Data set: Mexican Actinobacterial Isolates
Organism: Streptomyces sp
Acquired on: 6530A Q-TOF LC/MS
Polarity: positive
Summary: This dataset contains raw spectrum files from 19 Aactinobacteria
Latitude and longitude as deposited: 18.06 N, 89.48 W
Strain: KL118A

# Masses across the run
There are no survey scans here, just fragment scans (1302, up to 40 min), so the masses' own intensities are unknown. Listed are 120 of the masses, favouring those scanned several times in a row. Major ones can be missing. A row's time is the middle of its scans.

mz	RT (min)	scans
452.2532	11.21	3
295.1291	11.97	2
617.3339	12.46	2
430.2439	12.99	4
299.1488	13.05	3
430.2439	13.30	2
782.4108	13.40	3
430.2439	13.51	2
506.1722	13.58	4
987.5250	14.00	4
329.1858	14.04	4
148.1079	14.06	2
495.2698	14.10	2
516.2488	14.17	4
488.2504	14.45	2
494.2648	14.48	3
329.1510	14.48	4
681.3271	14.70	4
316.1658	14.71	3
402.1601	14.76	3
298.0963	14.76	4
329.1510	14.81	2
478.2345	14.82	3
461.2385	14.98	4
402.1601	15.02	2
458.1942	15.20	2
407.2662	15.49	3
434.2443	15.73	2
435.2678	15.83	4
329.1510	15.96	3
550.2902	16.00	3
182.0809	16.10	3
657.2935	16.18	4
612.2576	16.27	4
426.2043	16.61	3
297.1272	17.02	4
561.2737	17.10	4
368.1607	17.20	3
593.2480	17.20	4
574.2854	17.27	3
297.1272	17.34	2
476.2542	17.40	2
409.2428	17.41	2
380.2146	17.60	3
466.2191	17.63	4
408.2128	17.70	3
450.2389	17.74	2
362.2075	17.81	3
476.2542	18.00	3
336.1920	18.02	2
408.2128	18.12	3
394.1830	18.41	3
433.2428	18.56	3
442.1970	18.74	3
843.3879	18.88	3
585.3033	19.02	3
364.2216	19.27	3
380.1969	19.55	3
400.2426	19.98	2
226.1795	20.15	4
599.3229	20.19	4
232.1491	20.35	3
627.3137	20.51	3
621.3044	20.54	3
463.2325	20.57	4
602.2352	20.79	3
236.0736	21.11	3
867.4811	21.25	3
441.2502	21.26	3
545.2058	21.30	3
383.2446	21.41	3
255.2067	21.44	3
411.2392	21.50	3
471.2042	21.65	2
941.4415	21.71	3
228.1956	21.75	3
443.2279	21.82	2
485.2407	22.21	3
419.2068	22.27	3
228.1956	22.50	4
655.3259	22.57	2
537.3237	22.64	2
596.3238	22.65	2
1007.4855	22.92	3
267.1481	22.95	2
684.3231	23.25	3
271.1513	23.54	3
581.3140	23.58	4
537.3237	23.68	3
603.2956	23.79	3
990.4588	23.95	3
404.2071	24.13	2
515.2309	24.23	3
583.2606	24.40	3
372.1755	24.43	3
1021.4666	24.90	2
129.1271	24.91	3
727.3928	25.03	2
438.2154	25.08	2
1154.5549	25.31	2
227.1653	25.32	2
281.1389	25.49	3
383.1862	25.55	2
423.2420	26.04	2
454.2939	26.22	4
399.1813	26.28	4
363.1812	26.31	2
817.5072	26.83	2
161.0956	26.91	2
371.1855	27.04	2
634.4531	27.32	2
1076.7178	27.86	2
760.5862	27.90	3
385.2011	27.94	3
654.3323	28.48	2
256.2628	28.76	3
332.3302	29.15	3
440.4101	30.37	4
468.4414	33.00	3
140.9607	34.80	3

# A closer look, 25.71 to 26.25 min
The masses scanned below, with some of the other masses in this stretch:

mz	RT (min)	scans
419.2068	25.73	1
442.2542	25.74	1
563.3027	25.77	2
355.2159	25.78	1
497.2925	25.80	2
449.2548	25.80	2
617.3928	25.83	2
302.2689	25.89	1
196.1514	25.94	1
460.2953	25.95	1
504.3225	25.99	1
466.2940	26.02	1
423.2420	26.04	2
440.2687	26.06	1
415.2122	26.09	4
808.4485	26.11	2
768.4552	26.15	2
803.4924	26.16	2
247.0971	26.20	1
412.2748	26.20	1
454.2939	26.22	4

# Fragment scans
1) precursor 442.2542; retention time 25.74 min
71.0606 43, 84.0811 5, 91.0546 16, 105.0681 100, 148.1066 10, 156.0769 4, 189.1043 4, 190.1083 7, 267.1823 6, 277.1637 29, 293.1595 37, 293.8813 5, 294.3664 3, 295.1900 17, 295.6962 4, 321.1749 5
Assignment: Low-mass fragments fit 84.0811 C5H10N+, 71.0606 C3H7N2+. Tentative formulas, best first: C21H36N3O7+, score 0.10. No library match.

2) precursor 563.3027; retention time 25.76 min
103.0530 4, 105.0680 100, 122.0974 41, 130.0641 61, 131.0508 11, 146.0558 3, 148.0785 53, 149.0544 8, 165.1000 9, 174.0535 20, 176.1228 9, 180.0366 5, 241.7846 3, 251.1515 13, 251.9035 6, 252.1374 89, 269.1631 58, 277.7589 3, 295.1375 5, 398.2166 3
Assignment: Ion formula probably C35H39N4O3+. Estimated probability 0.70. Class: Benzene and substituted derivatives.
Possible structures for C35H38N4O3 [M+H]+ (probability):
O=C(NCCc1ccccc1C(=O)NCCc1ccccc1)NCCc1ccccc1C(=O)NCCc1ccccc1: 0.22
O=C(NCCc1ccccc1)NCCc1ccccc1C(=O)NCCc1ccccc1C(=O)NCCc1ccccc1: 0.18
something else: 0.60
Peaks:
105.0680 C8H9+
122.0974 C8H12N+
130.0641 C9H8N+
165.1000 C9H13N2O+
174.0535 C10H8NO2+
252.1374 C17H18NO+
269.1631 C17H21N2O+

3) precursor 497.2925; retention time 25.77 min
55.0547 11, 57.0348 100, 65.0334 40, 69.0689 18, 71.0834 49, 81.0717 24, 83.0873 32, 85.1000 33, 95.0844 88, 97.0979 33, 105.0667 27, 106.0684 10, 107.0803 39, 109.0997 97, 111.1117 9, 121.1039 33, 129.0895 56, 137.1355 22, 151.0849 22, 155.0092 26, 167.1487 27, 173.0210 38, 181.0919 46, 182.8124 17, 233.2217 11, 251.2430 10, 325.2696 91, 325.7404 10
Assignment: Low-mass fragments fit 85.1000 C6H13+, 71.0834 C5H11+, 69.0689 C5H9+, 57.0348 C3H5O+, 55.0547 C4H7+. No confident formula. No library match.

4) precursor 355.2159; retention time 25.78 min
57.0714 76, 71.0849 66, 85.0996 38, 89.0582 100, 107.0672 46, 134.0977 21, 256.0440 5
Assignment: Likely 2-(2-dodecoxyethoxy)ethyl hydrogen sulfate, CCCCCCCCCCCCOCCOCCOS(=O)(=O)O or a close isomer (C16H34O6S, [M+H]+). Estimated probability 0.70. Class: Organic sulfuric acids and derivatives.
Peaks:
57.0714 C4H9+
71.0849 C5H11+
85.0996 C6H13+
89.0582 C4H9O2+

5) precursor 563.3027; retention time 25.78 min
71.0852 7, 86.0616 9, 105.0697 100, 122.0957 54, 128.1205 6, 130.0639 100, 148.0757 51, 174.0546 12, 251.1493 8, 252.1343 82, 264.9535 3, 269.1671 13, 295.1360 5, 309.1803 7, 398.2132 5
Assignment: Ion formula probably C35H39N4O3+. Estimated probability 0.70. Class: Benzene and substituted derivatives.
Possible structures for C35H38N4O3 [M+H]+ (probability):
O=C(NCCc1ccccc1C(=O)NCCc1ccccc1)NCCc1ccccc1C(=O)NCCc1ccccc1: 0.22
O=C(NCCc1ccccc1)NCCc1ccccc1C(=O)NCCc1ccccc1C(=O)NCCc1ccccc1: 0.18
something else: 0.60
Peaks:
71.0852 C5H11+
105.0697 C8H9+
122.0957 C8H12N+
130.0639 C9H8N+
148.0757 C9H10NO+
174.0546 C10H8NO2+
251.1493 C12H19N4O2+
309.1803 C21H25O2+
398.2132 C27H28NO2+

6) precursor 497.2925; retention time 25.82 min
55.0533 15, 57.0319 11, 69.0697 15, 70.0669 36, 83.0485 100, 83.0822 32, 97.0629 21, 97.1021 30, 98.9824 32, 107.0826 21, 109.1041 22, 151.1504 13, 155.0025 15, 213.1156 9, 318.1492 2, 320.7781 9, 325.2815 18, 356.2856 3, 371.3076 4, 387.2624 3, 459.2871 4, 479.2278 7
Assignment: Low-mass fragments fit 97.1021 C7H13+, 69.0697 C5H9+, 57.0319 C3H5O+, 55.0533 C4H7+. No confident formula. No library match.

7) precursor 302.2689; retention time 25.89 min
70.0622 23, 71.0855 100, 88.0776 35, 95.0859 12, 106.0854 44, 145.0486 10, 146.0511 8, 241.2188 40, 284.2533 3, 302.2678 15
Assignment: Ion C17H36NO3+, likely [M+H]+ of C17H35NO3; structure open. A better scan would help confirm this. Estimated probability 0.72.
Peaks:
71.0855 C5H11+
95.0859 C7H11+
106.0854 C4H12NO2+
302.2678 C17H36NO3+ (precursor)

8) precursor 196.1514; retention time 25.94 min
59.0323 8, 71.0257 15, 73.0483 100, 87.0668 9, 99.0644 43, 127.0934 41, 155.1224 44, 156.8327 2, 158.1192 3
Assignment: Reads as siloxane background ion. Estimated probability 0.95.

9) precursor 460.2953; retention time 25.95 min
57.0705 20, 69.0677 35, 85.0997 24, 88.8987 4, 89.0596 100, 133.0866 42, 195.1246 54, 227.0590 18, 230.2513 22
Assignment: Low-mass fragments fit 89.0596 C4H9O2+, 85.0997 C6H13+, 69.0677 C5H9+, 57.0705 C4H9+. No confident formula. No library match.

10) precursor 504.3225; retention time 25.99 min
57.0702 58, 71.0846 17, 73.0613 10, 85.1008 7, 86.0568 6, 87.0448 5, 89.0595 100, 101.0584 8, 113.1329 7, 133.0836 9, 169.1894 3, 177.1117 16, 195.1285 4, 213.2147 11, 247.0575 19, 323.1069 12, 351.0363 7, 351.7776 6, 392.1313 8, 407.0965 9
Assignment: [M+NH4]+ of C22H46O9S; a weak lead is C12-alkyl-5-ethoxy-sulfate, CCCCCCCCCCCCOCCOCCOCCOCCOCCOS(=O)(=O)O or something close to it. A better scan would help confirm this. Estimated probability 0.55.
Peaks:
57.0702 C4H9+
71.0846 C5H11+
85.1008 C6H13+
87.0448 C4H7O2+
89.0595 C4H9O2+
101.0584 C5H9O2+
113.1329 C8H17+
133.0836 C6H13O3+
177.1117 C8H17O4+

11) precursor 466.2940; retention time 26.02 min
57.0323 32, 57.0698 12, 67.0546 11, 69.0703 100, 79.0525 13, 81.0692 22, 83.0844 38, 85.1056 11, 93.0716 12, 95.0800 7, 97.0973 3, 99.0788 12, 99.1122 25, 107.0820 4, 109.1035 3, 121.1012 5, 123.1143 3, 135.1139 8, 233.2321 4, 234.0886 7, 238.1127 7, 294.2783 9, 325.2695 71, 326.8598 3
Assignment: Fragments are those of a lysophosphatidylethanolamine. Mass fits LPE 17:1, C22H44NO7P, as [M+H]+.
Peaks:
57.0323 C3H5O+
57.0698 C4H9+
67.0546 C5H7+
69.0703 C5H9+
79.0525 C6H7+
81.0692 C6H9+
83.0844 C6H11+
99.0788 C6H11O+
121.1012 C9H13+
294.2783 C19H36NO+
325.2695 C20H37O3+

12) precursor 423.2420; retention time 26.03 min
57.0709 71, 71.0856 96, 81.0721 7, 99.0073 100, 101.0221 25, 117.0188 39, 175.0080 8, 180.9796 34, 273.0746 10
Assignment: [M+H]+ of C20H38O7S; a weak lead is Docusate, CCCCC(CC)COC(=O)CC(C(=O)OCC(CC)CCCC)S(=O)(=O)O or something close to it. Estimated probability 0.59. Class: Fatty Acyls.
Possible structures for C20H38O7S [M+H]+ (probability):
Docusate, CCCCC(CC)COC(=O)CC(C(=O)OCC(CC)CCCC)S(=O)(=O)O: 0.43
1,4-dioctoxy-1,4-dioxobutane-2-sulfonic acid, CCCCCCCCOC(=O)CC(C(=O)OCCCCCCCC)S(=O)(=O)O: 0.14
3,4-bis(2-ethylhexoxy)-1,4-dioxobutane-1-sulfonic acid, CCCCC(CC)COC(=O)C(CC(=O)S(=O)(=O)O)OCC(CC)CCCC: 0.05
1,4-bis(6-methylheptoxy)-1,4-dioxobutane-2-sulfonic acid, CC(C)CCCCCOC(=O)CC(C(=O)OCCCCCC(C)C)S(=O)(=O)O: 0.04
1,4-di(octan-2-yloxy)-1,4-dioxobutane-2-sulfonic acid, CCCCCCC(C)OC(=O)CC(C(=O)OC(C)CCCCCC)S(=O)(=O)O: 0.04
something else: 0.30
Peaks:
57.0709 C4H9+
71.0856 C5H11+
99.0073 C4H3O3+
101.0221 C4H5O3+
117.0188 C4H5O4+
180.9796 C4H5O6S+

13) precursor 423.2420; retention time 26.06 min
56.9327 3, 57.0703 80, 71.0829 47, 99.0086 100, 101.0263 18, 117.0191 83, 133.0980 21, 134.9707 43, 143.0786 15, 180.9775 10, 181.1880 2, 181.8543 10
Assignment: [M+H]+ of C20H38O7S; a weak lead is Docusate, CCCCC(CC)COC(=O)CC(C(=O)OCC(CC)CCCC)S(=O)(=O)O or something close to it. Estimated probability 0.59. Class: Fatty Acyls. A better scan would help confirm this.
Possible structures for C20H38O7S [M+H]+ (probability):
Docusate, CCCCC(CC)COC(=O)CC(C(=O)OCC(CC)CCCC)S(=O)(=O)O: 0.41
1,4-dioctoxy-1,4-dioxobutane-2-sulfonic acid, CCCCCCCCOC(=O)CC(C(=O)OCCCCCCCC)S(=O)(=O)O: 0.08
3,4-bis(2-ethylhexoxy)-1,4-dioxobutane-1-sulfonic acid, CCCCC(CC)COC(=O)C(CC(=O)S(=O)(=O)O)OCC(CC)CCCC: 0.05
1,4-di(octan-3-yloxy)-1,4-dioxobutane-2-sulfonic acid, CCCCCC(CC)OC(=O)CC(C(=O)OC(CC)CCCCC)S(=O)(=O)O: 0.03
1,4-bis(6-methylheptoxy)-1,4-dioxobutane-2-sulfonic acid, CC(C)CCCCCOC(=O)CC(C(=O)OCCCCCC(C)C)S(=O)(=O)O: 0.03
something else: 0.40
Peaks:
57.0703 C4H9+
99.0086 C4H3O3+
117.0191 C4H5O4+
180.9775 C4H5O6S+

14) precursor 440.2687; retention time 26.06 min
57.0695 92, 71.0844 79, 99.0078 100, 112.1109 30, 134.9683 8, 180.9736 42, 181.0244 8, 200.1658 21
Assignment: Elutes with scan 12, and the two masses fit one molecule, C20H38O7S, as [M+H]+ there and [M+NH4]+ here. So this ion is probably C20H42NO7S+.
Peaks:
57.0695 C4H9+
71.0844 C5H11+
99.0078 C4H3O3+

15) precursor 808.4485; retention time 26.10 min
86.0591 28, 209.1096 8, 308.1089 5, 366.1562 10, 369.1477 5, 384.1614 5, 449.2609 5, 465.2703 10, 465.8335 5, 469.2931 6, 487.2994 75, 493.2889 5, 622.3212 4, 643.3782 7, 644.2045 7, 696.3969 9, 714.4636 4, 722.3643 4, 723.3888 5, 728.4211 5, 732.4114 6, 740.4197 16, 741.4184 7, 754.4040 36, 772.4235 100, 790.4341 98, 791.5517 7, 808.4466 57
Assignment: Neutral losses: H2O to 790.4341, 2 H2O to 772.4235. Low-mass fragments fit 86.0591 C4H8NO+. No confident formula. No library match.

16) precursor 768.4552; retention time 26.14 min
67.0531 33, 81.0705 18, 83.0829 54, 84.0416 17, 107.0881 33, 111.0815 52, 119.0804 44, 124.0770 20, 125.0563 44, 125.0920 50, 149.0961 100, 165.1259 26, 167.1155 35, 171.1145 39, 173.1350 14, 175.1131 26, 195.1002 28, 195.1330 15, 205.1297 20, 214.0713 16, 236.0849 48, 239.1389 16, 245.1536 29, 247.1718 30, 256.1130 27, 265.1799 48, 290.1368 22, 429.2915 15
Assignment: Low-mass fragments fit 111.0815 C7H11O+, 81.0705 C6H9+. No confident formula. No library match.

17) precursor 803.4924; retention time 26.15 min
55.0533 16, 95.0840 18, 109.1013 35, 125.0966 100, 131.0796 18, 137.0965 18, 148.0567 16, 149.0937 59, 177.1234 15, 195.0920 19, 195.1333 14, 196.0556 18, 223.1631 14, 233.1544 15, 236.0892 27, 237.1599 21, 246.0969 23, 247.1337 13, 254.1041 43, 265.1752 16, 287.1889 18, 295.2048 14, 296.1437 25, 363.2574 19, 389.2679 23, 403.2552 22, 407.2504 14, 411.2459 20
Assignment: Low-mass fragments fit 109.1013 C8H13+, 55.0533 C4H7+. No confident formula. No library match.

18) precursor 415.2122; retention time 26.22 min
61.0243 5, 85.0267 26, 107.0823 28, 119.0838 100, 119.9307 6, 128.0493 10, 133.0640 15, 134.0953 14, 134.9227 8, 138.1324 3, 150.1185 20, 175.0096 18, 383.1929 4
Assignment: Ion formula probably C24H31O6+. Estimated probability 0.78.
Possible structures for C24H30O6 [M+H]+ (probability):
Dimethyldibenzylidene sorbitol, Cc1ccc(C2OC3COC(c4ccc(C)c(C)c4)OC3C(C(O)CO)O2)cc1C: 0.14
something else: 0.86
Peaks:
85.0267 C4H5O2+
119.0838 C9H11+
133.0640 C9H9O+

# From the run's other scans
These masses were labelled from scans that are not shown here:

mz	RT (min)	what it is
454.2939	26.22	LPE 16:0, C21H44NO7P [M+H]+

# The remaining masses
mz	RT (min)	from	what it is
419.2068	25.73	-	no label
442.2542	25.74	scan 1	no label
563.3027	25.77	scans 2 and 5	tentatively C35H39N4O3+
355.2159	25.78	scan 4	likely 2-(2-dodecoxyethoxy)ethyl hydrogen sulfate or an isomer, C16H34O6S [M+H]+, usually a lab contaminant
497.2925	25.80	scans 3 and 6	no label
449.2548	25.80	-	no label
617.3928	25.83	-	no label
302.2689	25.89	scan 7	probably C17H35NO3 [M+H]+
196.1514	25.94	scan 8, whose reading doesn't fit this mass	no label
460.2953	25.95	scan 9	no label
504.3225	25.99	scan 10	tentatively C12-alkyl-5-ethoxy-sulfate or an isomer, C22H46O9S [M+NH4]+, usually a lab contaminant
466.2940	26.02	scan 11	LPE 17:1, C22H44NO7P [M+H]+
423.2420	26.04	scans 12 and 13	tentatively Docusate or an isomer, C20H38O7S [M+H]+, usually a lab contaminant
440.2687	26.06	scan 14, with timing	probably [M+NH4]+ of the molecule that gives 423.2420 (tentatively Docusate or an isomer), usually a lab contaminant
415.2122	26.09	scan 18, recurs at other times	tentatively C24H31O6+ (perhaps background, or a peak's tail)
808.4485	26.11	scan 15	no label
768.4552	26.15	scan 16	no label
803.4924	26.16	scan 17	no label
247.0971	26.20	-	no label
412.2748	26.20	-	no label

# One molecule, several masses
- At 26.04 min, 2 masses probably come from one molecule, tentatively Docusate or an isomer (C20H38O7S), usually a lab contaminant: 423.2420 [M+H]+ and 440.2687 [M+NH4]+.